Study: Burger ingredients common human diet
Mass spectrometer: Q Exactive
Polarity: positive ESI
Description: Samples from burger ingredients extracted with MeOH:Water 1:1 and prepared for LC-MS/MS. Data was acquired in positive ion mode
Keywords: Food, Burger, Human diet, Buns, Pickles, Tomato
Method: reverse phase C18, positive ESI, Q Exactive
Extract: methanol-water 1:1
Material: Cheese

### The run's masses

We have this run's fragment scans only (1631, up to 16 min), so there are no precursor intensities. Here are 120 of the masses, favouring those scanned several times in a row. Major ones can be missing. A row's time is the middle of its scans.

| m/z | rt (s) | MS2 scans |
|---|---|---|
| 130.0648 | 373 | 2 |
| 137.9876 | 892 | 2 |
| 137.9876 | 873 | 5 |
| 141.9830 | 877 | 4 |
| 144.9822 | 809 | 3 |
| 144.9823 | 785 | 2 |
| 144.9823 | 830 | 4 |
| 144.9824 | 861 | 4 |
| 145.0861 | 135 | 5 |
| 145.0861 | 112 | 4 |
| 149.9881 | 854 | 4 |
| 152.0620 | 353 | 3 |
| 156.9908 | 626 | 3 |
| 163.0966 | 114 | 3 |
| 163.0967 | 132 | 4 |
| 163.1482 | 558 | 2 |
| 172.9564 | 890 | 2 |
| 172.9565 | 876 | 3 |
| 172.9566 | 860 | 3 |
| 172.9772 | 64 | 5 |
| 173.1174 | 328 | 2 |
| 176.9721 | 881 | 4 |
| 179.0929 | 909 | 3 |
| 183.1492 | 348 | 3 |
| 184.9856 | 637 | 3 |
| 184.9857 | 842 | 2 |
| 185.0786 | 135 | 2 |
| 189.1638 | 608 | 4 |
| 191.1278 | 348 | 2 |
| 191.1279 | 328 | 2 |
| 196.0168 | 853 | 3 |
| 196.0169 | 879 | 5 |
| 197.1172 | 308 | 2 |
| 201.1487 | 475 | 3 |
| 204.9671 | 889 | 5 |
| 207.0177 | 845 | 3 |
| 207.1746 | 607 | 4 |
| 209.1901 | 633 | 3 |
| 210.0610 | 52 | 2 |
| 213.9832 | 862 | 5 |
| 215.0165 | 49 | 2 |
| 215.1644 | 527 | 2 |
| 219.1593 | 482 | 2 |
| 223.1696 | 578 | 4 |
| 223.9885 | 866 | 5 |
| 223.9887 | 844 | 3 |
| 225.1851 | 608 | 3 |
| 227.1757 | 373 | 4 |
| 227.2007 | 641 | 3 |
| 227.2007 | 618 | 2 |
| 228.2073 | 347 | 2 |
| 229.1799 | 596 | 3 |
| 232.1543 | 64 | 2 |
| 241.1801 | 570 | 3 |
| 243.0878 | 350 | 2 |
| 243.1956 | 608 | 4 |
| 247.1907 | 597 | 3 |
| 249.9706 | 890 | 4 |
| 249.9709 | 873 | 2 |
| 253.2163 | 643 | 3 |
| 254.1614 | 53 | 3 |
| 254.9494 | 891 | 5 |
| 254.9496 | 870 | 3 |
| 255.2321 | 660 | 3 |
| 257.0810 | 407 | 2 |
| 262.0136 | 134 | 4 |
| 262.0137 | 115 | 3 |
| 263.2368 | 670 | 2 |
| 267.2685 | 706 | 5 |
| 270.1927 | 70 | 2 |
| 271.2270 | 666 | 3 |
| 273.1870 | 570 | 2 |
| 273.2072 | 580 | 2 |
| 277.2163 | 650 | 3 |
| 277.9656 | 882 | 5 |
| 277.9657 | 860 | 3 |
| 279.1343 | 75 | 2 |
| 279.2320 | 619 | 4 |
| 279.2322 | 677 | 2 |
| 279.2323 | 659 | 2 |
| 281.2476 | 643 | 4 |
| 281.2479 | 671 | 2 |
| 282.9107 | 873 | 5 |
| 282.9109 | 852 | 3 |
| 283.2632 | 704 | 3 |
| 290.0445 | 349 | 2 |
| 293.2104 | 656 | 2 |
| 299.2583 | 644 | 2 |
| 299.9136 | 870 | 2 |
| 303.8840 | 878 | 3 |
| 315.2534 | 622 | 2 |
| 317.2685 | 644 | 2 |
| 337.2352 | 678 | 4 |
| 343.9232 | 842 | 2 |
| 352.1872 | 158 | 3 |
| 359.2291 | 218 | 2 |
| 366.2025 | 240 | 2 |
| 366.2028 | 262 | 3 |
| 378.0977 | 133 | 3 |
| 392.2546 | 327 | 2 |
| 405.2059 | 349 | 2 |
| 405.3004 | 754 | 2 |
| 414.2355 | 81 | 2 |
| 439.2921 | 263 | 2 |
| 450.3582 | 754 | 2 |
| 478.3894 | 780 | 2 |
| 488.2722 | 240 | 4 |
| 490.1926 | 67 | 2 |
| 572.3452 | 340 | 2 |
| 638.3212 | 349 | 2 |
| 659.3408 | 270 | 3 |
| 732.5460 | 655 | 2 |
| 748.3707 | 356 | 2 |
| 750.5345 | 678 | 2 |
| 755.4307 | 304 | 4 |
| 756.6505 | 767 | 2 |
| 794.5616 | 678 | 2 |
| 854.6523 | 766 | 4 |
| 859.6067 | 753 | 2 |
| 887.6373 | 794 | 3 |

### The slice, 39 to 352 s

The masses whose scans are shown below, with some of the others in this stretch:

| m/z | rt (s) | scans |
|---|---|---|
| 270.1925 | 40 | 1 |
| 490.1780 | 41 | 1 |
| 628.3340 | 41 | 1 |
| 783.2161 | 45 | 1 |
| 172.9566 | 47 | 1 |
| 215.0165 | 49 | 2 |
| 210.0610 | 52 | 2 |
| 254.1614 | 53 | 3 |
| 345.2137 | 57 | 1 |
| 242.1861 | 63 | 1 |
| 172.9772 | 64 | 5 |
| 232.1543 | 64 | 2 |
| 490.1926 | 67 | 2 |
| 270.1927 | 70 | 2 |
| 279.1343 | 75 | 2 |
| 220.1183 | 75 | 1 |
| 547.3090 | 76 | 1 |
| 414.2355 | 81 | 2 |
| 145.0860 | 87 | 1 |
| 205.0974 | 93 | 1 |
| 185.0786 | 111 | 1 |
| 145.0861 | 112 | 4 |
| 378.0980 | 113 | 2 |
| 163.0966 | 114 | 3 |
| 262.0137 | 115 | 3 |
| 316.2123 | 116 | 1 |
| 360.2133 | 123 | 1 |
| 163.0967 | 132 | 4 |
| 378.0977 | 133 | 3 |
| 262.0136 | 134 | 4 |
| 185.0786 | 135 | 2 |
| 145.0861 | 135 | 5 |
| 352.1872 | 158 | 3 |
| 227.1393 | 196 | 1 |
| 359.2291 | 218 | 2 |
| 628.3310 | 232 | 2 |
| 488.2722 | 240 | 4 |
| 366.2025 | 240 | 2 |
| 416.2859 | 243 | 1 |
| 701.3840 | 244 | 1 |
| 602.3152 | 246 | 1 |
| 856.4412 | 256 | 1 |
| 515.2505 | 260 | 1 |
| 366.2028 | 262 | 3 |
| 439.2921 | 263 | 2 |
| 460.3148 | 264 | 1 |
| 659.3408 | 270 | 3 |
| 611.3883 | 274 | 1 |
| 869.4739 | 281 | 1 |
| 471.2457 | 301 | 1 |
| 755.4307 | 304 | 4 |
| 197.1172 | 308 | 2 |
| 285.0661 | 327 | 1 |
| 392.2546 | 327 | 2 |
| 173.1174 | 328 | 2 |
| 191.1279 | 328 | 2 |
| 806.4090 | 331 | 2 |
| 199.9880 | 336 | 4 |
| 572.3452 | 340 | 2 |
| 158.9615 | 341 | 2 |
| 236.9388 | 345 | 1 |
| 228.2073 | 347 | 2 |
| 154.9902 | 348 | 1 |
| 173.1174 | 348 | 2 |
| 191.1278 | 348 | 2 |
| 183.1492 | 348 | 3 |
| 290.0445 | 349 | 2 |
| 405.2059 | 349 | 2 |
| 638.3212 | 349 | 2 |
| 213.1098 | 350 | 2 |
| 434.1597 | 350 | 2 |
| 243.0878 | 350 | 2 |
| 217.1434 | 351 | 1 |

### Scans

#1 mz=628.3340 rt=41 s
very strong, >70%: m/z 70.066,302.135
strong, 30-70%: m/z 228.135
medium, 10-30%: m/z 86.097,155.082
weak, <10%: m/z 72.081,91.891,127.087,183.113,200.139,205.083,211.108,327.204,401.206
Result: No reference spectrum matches. No confident formula. Fragments with one fitting formula: 155.082 C7H11N2O2+, 127.087 C6H11N2O+, 86.097 C5H12N+, 70.066 C4H8N+. Commonly read as 86.097 (leucine or isoleucine immonium), 70.066 (proline immonium), though other structures fit.

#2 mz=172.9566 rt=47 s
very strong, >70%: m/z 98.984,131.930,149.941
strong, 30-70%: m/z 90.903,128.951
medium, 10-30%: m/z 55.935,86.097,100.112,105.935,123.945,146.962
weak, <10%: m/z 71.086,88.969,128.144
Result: Likely inorganic or metal-containing ion. (p = 0.80)

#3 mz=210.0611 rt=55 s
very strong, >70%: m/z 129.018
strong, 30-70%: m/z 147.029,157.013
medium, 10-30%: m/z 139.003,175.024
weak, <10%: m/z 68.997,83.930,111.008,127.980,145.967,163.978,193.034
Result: Level 2: Citric acid | C6H8O7 | [M+NH4]+ | O=C(O)CC(O)(CC(=O)O)C(=O)O.
Peaks: 193.034: C6H9O7+ | 175.024: C6H7O6+ | 157.013: C6H5O5+ | 147.029: C5H7O5+ | 129.018: C5H5O4+ | 111.008: C5H3O3+ | 68.997: C3HO2+

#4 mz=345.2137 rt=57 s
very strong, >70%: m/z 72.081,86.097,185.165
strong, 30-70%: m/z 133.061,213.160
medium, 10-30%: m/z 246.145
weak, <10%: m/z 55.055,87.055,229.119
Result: Ion C15H29N4O5+, likely [M+H]+ of C15H28N4O5; structure open. (p = 1.00).
Chance of each structure for C15H28N4O5 [M+H]+: 0.21 Val-Leu-Asn, CC(C)CC(NC(=O)C(N)C(C)C)C(=O)NC(CC(N)=O)C(=O)O | 0.08 Val-Ile-Asn, CCC(C)C(NC(=O)C(N)C(C)C)C(=O)NC(CC(N)=O)C(=O)O | 0.71 other
Peaks: 246.145: C10H20N3O4+ | 229.119: C10H17N2O4+ | 213.160: C11H21N2O2+ | 185.165: C10H21N2O+ | 133.061: C4H9N2O3+ | 87.055: C3H7N2O+ | 86.097: C5H12N+ | 72.081: C4H10N+

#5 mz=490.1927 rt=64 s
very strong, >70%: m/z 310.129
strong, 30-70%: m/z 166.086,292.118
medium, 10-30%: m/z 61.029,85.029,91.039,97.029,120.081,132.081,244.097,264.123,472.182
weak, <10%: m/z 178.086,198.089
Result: The ion is C21H32NO12+. (p = 1.00).
Peaks: 472.182: C21H30NO11+ | 310.129: C15H20NO6+ | 292.118: C15H18NO5+ | 264.123: C14H18NO4+ | 244.097: C14H14NO3+ | 178.086: C10H12NO2+ | 166.086: C9H12NO2+ | 132.081: C9H10N+ | 120.081: C8H10N+ | 97.029: C5H5O2+ | 91.039: C3H7O3+ | 85.029: C4H5O2+ | 61.029: C2H5O2+

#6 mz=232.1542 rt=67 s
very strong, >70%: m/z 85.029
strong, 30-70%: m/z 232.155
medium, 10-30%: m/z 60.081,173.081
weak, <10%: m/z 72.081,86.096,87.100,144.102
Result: [M]+ of CAR 4:0, C11H22NO4; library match, given at the level the spectrum supports.
Peaks: 232.155: C11H22NO4+ precursor | 173.081: C8H13O4+ | 144.102: C7H14NO2+ | 85.029: C4H5O2+ | 60.081: C3H10N+

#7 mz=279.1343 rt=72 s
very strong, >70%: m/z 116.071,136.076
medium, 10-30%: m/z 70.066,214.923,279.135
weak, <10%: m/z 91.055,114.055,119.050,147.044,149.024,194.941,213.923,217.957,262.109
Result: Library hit: tyrosyl-proline; C14H18N2O4; [M+H]+; NC(Cc1ccc(O)cc1)C(=O)N1CCCC1C(=O)O.
Peaks: 279.135: C14H19N2O4+ precursor | 262.109: C14H16NO4+ | 147.044: C9H7O2+ | 136.076: C8H10NO+ tyrosine immonium | 119.050: C8H7O+ | 116.071: C5H10NO2+ | 114.055: C5H8NO2+ | 91.055: C7H7+ benzyl/tropylium | 70.066: C4H8N+ pyrrolinium (proline/pyrrolidine immonium)

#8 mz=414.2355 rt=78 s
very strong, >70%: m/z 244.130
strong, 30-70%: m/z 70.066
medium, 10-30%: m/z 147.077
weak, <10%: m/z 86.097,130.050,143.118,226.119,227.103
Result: Ion C18H32N5O6+, likely [M+H]+ of C18H31N5O6; structure open. (p = 1.00). Likely class: Polypeptides.
Chance of each structure for C18H31N5O6 [M+H]+: 0.06 CC(C)CC(NC(=O)CN)C(=O)N1CCCC1C(=O)NC(CCC(N)=O)C(=O)O (in silico) | 0.05 CCC(C)C(NC(=O)CN)C(=O)N1CCCC1C(=O)NC(CCC(N)=O)C(=O)O (in silico) | 0.89 other
Peaks: 244.130: C10H18N3O4+ | 227.103: C10H15N2O4+ | 147.077: C5H11N2O3+ | 143.118: C7H15N2O+ | 130.050: C5H8NO3+ | 86.097: C5H12N+ | 70.066: C4H8N+

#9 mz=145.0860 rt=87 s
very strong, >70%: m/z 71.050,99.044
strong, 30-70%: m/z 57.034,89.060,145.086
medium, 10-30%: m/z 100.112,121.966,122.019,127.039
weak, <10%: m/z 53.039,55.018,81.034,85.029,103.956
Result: The ion is C7H13O3+. (p = 1.00).
Chance of each structure: 0.21 1-butyrylglycerol, CCCC(=O)OCC(O)CO as [M+H-H2O]+ | 0.03 3-oxopropyl butanoate, CCCC(=O)OCCC=O as [M+H]+ | 0.76 other
Peaks: 145.086: C7H13O3+ precursor | 99.044: C5H7O2+ | 89.060: C4H9O2+ | 85.029: C4H5O2+ | 81.034: C5H5O+ | 71.050: C4H7O+ | 57.034: C3H5O+

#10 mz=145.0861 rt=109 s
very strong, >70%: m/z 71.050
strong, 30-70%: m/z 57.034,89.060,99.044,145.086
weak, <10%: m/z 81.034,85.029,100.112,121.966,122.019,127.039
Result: The ion is C7H13O3+. (p = 1.00).
Peaks: 145.086: C7H13O3+ precursor | 99.044: C5H7O2+ | 89.060: C4H9O2+ | 71.050: C4H7O+ | 57.034: C3H5O+

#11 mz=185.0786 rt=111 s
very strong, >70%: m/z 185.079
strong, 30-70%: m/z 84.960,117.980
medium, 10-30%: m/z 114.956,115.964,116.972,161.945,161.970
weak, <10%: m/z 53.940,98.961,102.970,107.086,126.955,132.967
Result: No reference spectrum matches. No confident formula.

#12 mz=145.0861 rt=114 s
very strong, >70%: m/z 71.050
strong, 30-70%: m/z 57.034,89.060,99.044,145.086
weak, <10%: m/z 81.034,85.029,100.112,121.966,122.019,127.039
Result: The ion is C7H13O3+. (p = 1.00).
Peaks: 145.086: C7H13O3+ precursor | 99.044: C5H7O2+ | 89.060: C4H9O2+ | 71.050: C4H7O+ | 57.034: C3H5O+

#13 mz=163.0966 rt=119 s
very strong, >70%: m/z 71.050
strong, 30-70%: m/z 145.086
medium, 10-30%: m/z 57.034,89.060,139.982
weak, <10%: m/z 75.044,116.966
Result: Likely 1-butyrylglycerol, CCCC(=O)OCC(O)CO (C7H14O4, [M+H]+). (p = 0.77).
Chance of each structure for C7H14O4 [M+H]+: 0.77 1-butyrylglycerol, CCCC(=O)OCC(O)CO | 0.23 other
Peaks: 145.086: C7H13O3+ | 89.060: C4H9O2+ | 71.050: C4H7O+ | 57.034: C3H5O+

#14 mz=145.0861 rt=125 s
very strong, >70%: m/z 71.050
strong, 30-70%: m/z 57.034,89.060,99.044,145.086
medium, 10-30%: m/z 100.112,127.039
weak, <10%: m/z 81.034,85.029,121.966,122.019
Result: The ion is C7H13O3+. (p = 1.00).
Peaks: 145.086: C7H13O3+ precursor | 99.044: C5H7O2+ | 89.060: C4H9O2+ | 71.050: C4H7O+ | 57.034: C3H5O+

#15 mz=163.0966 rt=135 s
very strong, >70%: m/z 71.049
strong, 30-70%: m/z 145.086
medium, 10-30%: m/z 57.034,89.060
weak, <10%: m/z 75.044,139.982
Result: The ion is C7H15O4+. (p = 1.00).
Peaks: 145.086: C7H13O3+ | 89.060: C4H9O2+ | 71.049: C4H7O+ | 57.034: C3H5O+

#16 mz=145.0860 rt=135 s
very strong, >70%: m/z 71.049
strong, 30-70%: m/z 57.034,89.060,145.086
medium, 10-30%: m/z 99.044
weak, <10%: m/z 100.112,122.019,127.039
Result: The ion is C7H13O3+. (p = 1.00).
Peaks: 145.086: C7H13O3+ precursor | 99.044: C5H7O2+ | 89.060: C4H9O2+ | 71.049: C4H7O+ | 57.034: C3H5O+

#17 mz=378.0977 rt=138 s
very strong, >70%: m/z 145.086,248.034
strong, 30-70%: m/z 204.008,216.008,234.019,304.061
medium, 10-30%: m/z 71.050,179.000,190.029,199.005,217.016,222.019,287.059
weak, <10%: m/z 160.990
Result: Ion C21H16NO6+; neutral C21H15NO6, RDBE 15; structure open.
Peaks: 304.061: C18H10NO4+ | 71.050: C4H7O+

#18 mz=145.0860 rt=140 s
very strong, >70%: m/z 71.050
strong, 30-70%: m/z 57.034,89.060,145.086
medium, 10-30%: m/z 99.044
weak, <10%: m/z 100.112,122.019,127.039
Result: The ion is C7H13O3+. (p = 1.00).
Peaks: 145.086: C7H13O3+ precursor | 99.044: C5H7O2+ | 89.060: C4H9O2+ | 71.050: C4H7O+ | 57.034: C3H5O+

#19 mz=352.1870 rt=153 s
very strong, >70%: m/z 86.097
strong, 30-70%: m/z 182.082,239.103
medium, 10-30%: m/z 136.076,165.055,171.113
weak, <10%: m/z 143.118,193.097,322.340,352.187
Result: Ion C17H26N3O5+, likely [M+H]+ of C17H25N3O5; structure open. (p = 0.97).
Chance of each structure for C17H25N3O5 [M+H]+: 0.51 Leu-Gly-Tyr, CC(C)CC(N)C(=O)NCC(=O)NC(Cc1ccc(O)cc1)C(=O)O | 0.07 Ile-Gly-Tyr, CCC(C)C(N)C(=O)NCC(=O)NC(Cc1ccc(O)cc1)C(=O)O | 0.04 Gly-Leu-Tyr, CC(C)CC(NC(=O)CN)C(=O)NC(Cc1ccc(O)cc1)C(=O)O | 0.38 other
Peaks: 352.187: C17H26N3O5+ precursor | 239.103: C11H15N2O4+ | 193.097: C10H13N2O2+ | 182.082: C9H12NO3+ | 171.113: C8H15N2O2+ | 165.055: C9H9O3+ | 143.118: C7H15N2O+ | 136.076: C8H10NO+ | 86.097: C5H12N+

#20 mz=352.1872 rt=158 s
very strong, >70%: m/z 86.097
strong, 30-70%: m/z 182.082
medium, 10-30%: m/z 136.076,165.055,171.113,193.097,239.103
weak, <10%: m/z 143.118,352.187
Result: Ion C17H26N3O5+, likely [M+H]+ of C17H25N3O5; structure open. (p = 0.98).
Chance of each structure for C17H25N3O5 [M+H]+: 0.51 Leu-Gly-Tyr, CC(C)CC(N)C(=O)NCC(=O)NC(Cc1ccc(O)cc1)C(=O)O | 0.07 Ile-Gly-Tyr, CCC(C)C(N)C(=O)NCC(=O)NC(Cc1ccc(O)cc1)C(=O)O | 0.04 Gly-Leu-Tyr, CC(C)CC(NC(=O)CN)C(=O)NC(Cc1ccc(O)cc1)C(=O)O | 0.38 other
Peaks: 352.187: C17H26N3O5+ precursor | 239.103: C11H15N2O4+ | 193.097: C10H13N2O2+ | 182.082: C9H12NO3+ | 171.113: C8H15N2O2+ | 165.055: C9H9O3+ | 143.118: C7H15N2O+ | 136.076: C8H10NO+ | 86.097: C5H12N+

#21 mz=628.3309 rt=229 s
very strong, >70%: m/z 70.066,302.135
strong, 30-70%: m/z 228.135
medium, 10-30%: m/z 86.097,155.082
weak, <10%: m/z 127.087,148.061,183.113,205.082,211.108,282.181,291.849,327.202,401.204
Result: Ion C27H46N7O10+, likely [M+H]+ of C27H45N7O10; structure open. (p = 0.99).
Peaks: 401.204: C17H29N4O7+ | 302.135: C12H20N3O6+ | 228.135: C10H18N3O3+ | 211.108: C10H15N2O3+ | 205.082: C7H13N2O5+ | 183.113: C9H15N2O2+ | 155.082: C7H11N2O2+ | 127.087: C6H11N2O+ | 86.097: C5H12N+ | 70.066: C4H8N+

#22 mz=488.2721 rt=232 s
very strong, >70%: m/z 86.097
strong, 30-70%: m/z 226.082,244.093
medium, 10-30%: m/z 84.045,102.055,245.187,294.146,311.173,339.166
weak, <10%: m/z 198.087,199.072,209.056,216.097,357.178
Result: Ion C21H38N5O8+, likely [M+H]+ of C21H37N5O8; structure open. (p = 0.99).
Peaks: 357.178: C15H25N4O6+ | 339.166: C15H23N4O5+ | 311.173: C14H23N4O4+ | 294.146: C14H20N3O4+ | 245.187: C12H25N2O3+ | 244.093: C9H14N3O5+ | 226.082: C9H12N3O4+ | 216.097: C8H14N3O4+ | 209.056: C9H9N2O4+ | 199.072: C8H11N2O4+ | 198.087: C8H12N3O3+ | 102.055: C4H8NO2+ | 86.097: C5H12N+ | 84.045: C4H6NO+

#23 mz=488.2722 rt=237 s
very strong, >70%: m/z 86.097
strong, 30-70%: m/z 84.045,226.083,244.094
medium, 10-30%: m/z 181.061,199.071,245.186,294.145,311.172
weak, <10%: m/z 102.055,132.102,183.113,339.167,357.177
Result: Ion C21H38N5O8+, likely [M+H]+ of C21H37N5O8; structure open. (p = 1.00).
Peaks: 357.177: C15H25N4O6+ | 339.167: C15H23N4O5+ | 311.172: C14H23N4O4+ | 294.145: C14H20N3O4+ | 245.186: C12H25N2O3+ | 244.094: C9H14N3O5+ | 226.083: C9H12N3O4+ | 199.071: C8H11N2O4+ | 183.113: C9H15N2O2+ | 181.061: C8H9N2O3+ | 132.102: C6H14NO2+ | 102.055: C4H8NO2+ | 86.097: C5H12N+ | 84.045: C4H6NO+

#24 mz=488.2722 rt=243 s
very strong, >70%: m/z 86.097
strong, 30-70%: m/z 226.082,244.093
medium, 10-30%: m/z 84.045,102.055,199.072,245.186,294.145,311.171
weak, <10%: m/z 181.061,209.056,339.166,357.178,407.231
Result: Ion C21H38N5O8+, likely [M+H]+ of C21H37N5O8; structure open. (p = 1.00).
Peaks: 357.178: C15H25N4O6+ | 339.166: C15H23N4O5+ | 294.145: C14H20N3O4+ | 245.186: C12H25N2O3+ | 244.093: C9H14N3O5+ | 226.082: C9H12N3O4+ | 209.056: C9H9N2O4+ | 199.072: C8H11N2O4+ | 181.061: C8H9N2O3+ | 102.055: C4H8NO2+ | 86.097: C5H12N+ | 84.045: C4H6NO+

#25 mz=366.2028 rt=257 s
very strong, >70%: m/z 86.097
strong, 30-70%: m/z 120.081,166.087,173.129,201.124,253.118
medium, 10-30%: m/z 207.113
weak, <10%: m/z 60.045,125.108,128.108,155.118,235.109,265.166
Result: Ion C18H28N3O5+, likely [M+H]+ of C18H27N3O5; structure open. (p = 0.97).
Chance of each structure for C18H27N3O5 [M+H]+: 0.50 Ile-Ser-Phe, CCC(C)C(N)C(=O)NC(CO)C(=O)NC(Cc1ccccc1)C(=O)O | 0.12 Leu-Ser-Phe, CC(C)CC(N)C(=O)NC(CO)C(=O)NC(Cc1ccccc1)C(=O)O | 0.38 other
Peaks: 253.118: C12H17N2O4+ | 235.109: C12H15N2O3+ | 207.113: C11H15N2O2+ | 201.124: C9H17N2O3+ | 173.129: C8H17N2O2+ | 166.087: C9H12NO2+ | 155.118: C8H15N2O+ | 125.108: C7H13N2+ | 120.081: C8H10N+ | 86.097: C5H12N+ | 60.045: C2H6NO+

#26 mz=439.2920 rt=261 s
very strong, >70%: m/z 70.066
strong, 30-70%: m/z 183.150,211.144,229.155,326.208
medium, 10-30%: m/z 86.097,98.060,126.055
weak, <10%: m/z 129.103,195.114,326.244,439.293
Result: Ion C22H39N4O5+, likely [M+H]+ of C22H38N4O5; structure open. (p = 1.00).
Chance of each structure for C22H38N4O5 [M+H]+: 0.04 CC(C)CC(N)C(=O)N1CCCC1C(=O)N1CCCC1C(=O)NC(CC(C)C)C(=O)O | 0.04 CCC(C)C(NC(=O)C1CCCN1C(=O)C1CCCN1C(=O)C(N)CC(C)C)C(=O)O (in silico) | 0.03 CCC(C)C(N)C(=O)N1CCCC1C(=O)N1CCCC1C(=O)NC(C(=O)O)C(C)CC (in silico) | 0.03 CCC(C)C(N)C(=O)N1CCCC1C(=O)N1CCCC1C(=O)NC(CC(C)C)C(=O)O (in silico) | 0.86 other
Peaks: 439.293: C22H39N4O5+ precursor | 326.208: C16H28N3O4+ | 229.155: C11H21N2O3+ | 211.144: C11H19N2O2+ | 183.150: C10H19N2O+ | 126.055: C6H8NO2+ | 98.060: C5H8NO+ | 86.097: C5H12N+ | 70.066: C4H8N+

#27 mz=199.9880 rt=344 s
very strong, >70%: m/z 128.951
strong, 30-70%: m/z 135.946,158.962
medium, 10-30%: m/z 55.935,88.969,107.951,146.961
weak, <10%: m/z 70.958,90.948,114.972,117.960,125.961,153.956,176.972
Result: Likely inorganic or metal-containing ion. (p = 0.80)

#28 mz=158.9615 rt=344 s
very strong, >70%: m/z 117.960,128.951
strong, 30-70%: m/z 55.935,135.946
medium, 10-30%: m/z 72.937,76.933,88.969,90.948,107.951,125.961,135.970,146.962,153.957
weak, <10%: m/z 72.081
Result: Likely salt cluster ion. (p = 0.80)

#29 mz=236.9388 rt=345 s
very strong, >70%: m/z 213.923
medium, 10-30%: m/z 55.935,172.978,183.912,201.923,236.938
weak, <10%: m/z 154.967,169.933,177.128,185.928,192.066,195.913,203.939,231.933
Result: Likely inorganic or metal-containing ion. (p = 0.80)

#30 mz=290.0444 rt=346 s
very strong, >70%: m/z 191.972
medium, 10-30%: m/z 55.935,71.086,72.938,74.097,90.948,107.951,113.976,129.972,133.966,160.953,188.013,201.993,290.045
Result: Likely inorganic or metal-containing ion. (p = 0.80)

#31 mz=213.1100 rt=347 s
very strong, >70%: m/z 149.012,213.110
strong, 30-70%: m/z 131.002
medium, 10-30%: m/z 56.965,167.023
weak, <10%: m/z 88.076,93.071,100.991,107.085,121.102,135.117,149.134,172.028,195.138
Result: The ion is C9H18NaO4+. Another ion of the same compound would help confirm this. Much of the strong signal is not assigned to this ion.

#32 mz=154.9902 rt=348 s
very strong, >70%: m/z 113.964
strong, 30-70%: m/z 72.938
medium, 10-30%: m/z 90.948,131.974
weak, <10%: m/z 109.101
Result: Likely inorganic or metal-containing ion. (p = 0.80)

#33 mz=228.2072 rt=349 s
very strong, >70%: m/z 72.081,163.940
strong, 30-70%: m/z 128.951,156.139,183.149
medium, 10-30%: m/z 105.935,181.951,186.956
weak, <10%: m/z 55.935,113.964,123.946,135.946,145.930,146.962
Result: Best ion formula, uncertain: C12H26N3O+. This scan alone may not settle the call. (p = 0.90).
Peaks: 183.149: C10H19N2O+ | 156.139: C9H18NO+ | 72.081: C4H10N+

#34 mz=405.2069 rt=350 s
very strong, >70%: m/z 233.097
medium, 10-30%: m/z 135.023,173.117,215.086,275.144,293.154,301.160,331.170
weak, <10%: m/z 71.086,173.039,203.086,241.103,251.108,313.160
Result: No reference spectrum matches. Ranked ion formulas (unconfirmed): C26H29O4+, score 0.65. If C26H29O4+: assigned ions: 331.170 C23H23O2+, 313.160 C23H21O+, 301.160 C22H21O+, 293.154 C20H21O2+, 275.144 C20H19O+, 233.097 C17H13O+, 215.086 C17H11+, 203.086 C16H11+, 173.117 C9H17O3+, 71.086 C5H11+.

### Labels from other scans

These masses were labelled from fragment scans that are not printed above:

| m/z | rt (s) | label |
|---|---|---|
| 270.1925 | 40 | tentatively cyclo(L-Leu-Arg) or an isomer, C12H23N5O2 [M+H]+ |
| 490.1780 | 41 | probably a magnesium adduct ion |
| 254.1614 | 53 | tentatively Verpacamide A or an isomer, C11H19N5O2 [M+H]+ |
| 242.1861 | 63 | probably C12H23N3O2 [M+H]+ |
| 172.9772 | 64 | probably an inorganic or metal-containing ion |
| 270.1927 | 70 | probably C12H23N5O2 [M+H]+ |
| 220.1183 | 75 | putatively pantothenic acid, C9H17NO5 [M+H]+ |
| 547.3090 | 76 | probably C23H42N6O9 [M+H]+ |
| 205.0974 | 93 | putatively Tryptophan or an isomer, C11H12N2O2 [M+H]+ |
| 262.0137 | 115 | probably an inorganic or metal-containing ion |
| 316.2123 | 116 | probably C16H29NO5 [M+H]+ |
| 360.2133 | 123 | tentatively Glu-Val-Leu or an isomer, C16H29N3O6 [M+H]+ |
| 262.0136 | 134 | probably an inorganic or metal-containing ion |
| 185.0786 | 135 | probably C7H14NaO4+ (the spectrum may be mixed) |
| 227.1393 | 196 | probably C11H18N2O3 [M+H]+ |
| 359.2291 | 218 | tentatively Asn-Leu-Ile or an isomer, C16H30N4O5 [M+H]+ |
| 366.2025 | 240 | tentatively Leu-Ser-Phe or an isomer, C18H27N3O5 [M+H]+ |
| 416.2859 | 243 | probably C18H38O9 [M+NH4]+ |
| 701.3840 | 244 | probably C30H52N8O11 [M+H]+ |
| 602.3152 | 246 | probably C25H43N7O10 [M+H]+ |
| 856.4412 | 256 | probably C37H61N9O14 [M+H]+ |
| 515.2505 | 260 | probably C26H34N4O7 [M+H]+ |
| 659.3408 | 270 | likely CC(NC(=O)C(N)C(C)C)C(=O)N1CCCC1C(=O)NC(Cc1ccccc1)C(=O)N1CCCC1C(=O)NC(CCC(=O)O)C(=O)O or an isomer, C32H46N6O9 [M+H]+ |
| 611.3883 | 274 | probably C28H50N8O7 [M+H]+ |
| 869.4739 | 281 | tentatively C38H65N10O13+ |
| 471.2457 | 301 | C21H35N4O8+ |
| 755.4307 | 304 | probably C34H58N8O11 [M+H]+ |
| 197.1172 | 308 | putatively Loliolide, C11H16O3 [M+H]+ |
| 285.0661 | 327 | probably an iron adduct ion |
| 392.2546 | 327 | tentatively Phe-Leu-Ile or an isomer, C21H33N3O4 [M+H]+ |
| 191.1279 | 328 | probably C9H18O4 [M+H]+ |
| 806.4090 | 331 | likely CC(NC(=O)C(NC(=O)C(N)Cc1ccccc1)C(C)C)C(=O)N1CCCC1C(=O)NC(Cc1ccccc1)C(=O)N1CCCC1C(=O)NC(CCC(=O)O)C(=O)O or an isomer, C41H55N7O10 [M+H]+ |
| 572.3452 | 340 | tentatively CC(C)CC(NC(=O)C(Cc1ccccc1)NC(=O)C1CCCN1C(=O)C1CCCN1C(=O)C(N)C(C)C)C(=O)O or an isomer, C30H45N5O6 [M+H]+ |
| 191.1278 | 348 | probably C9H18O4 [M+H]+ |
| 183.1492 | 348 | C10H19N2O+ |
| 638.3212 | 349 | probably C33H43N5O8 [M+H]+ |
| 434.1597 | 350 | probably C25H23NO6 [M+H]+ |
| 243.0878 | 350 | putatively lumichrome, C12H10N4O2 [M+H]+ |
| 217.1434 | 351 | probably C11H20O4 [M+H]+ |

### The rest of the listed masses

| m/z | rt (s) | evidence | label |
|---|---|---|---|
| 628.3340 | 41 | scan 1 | unlabelled |
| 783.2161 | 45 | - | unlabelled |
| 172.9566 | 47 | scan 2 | probably an inorganic or metal-containing ion |
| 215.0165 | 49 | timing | probably [M+Na]+ of the molecule that gives 210.0610 (putatively Citric acid) |
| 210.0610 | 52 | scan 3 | putatively Citric acid, C6H8O7 [M+NH4]+ |
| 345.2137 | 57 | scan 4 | probably C15H28N4O5 [M+H]+ |
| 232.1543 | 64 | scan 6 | putatively CAR 4:0, C11H22NO4 [M]+ |
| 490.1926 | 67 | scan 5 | C21H32NO12+ |
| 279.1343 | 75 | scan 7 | putatively tyrosyl-proline, C14H18N2O4 [M+H]+ |
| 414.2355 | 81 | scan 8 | probably C18H31N5O6 [M+H]+ |
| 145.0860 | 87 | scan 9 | C7H13O3+ |
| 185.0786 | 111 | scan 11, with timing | probably [M+Na]+ of the molecule that gives 163.0966 (likely 1-butyrylglycerol) |
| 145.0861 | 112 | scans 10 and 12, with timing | probably [M+H-H2O]+ of the molecule that gives 163.0966 (likely 1-butyrylglycerol) |
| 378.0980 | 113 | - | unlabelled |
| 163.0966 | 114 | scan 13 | likely 1-butyrylglycerol, C7H14O4 [M+H]+ |
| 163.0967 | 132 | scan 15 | C7H15O4+ |
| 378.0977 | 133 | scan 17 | C21H16NO6+ |
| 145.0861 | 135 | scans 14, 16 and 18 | C7H13O3+ |
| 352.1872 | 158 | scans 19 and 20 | probably C17H25N3O5 [M+H]+ |
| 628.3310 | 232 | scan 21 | probably C27H45N7O10 [M+H]+ |
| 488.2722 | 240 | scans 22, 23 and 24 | probably C21H37N5O8 [M+H]+ |
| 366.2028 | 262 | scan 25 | probably C18H27N3O5 [M+H]+ |
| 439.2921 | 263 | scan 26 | probably C22H38N4O5 [M+H]+ |
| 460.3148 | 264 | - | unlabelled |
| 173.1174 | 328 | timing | probably [M+H-H2O]+ of the molecule that gives 191.1279 (C9H18O4) |
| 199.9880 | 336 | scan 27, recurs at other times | probably an inorganic or metal-containing ion (perhaps background, or a peak's tail) |
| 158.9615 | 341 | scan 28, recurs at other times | probably a salt cluster ion (perhaps background, or a peak's tail) |
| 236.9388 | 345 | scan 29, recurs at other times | probably an inorganic or metal-containing ion (perhaps background, or a peak's tail) |
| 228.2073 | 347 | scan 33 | tentatively C12H26N3O+ |
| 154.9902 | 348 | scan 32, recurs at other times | probably an inorganic or metal-containing ion (perhaps background, or a peak's tail) |
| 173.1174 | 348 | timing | probably [M+H-H2O]+ of the molecule that gives 191.1278 (C9H18O4) |
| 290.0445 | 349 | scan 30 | probably an inorganic or metal-containing ion |
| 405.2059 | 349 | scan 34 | unlabelled |
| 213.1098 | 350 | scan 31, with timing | probably [M+Na]+ of the molecule that gives 191.1278 (C9H18O4) |

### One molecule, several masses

- At 52 s, 2 masses probably come from one molecule, putatively Citric acid (C6H8O7): 210.0610 [M+NH4]+ and 215.0165 [M+Na]+.
- At 114 s, 3 masses probably come from one molecule, likely 1-butyrylglycerol (C7H14O4): 163.0966 [M+H]+, 185.0786 [M+Na]+ and 145.0861 [M+H-H2O]+.
- At 328 s, 2 masses probably come from one molecule, C9H18O4: 191.1279 [M+H]+ and 173.1174 [M+H-H2O]+.
- At 348 s, 3 masses probably come from one molecule, C9H18O4: 191.1278 [M+H]+, 213.1098 [M+Na]+ and 173.1174 [M+H-H2O]+.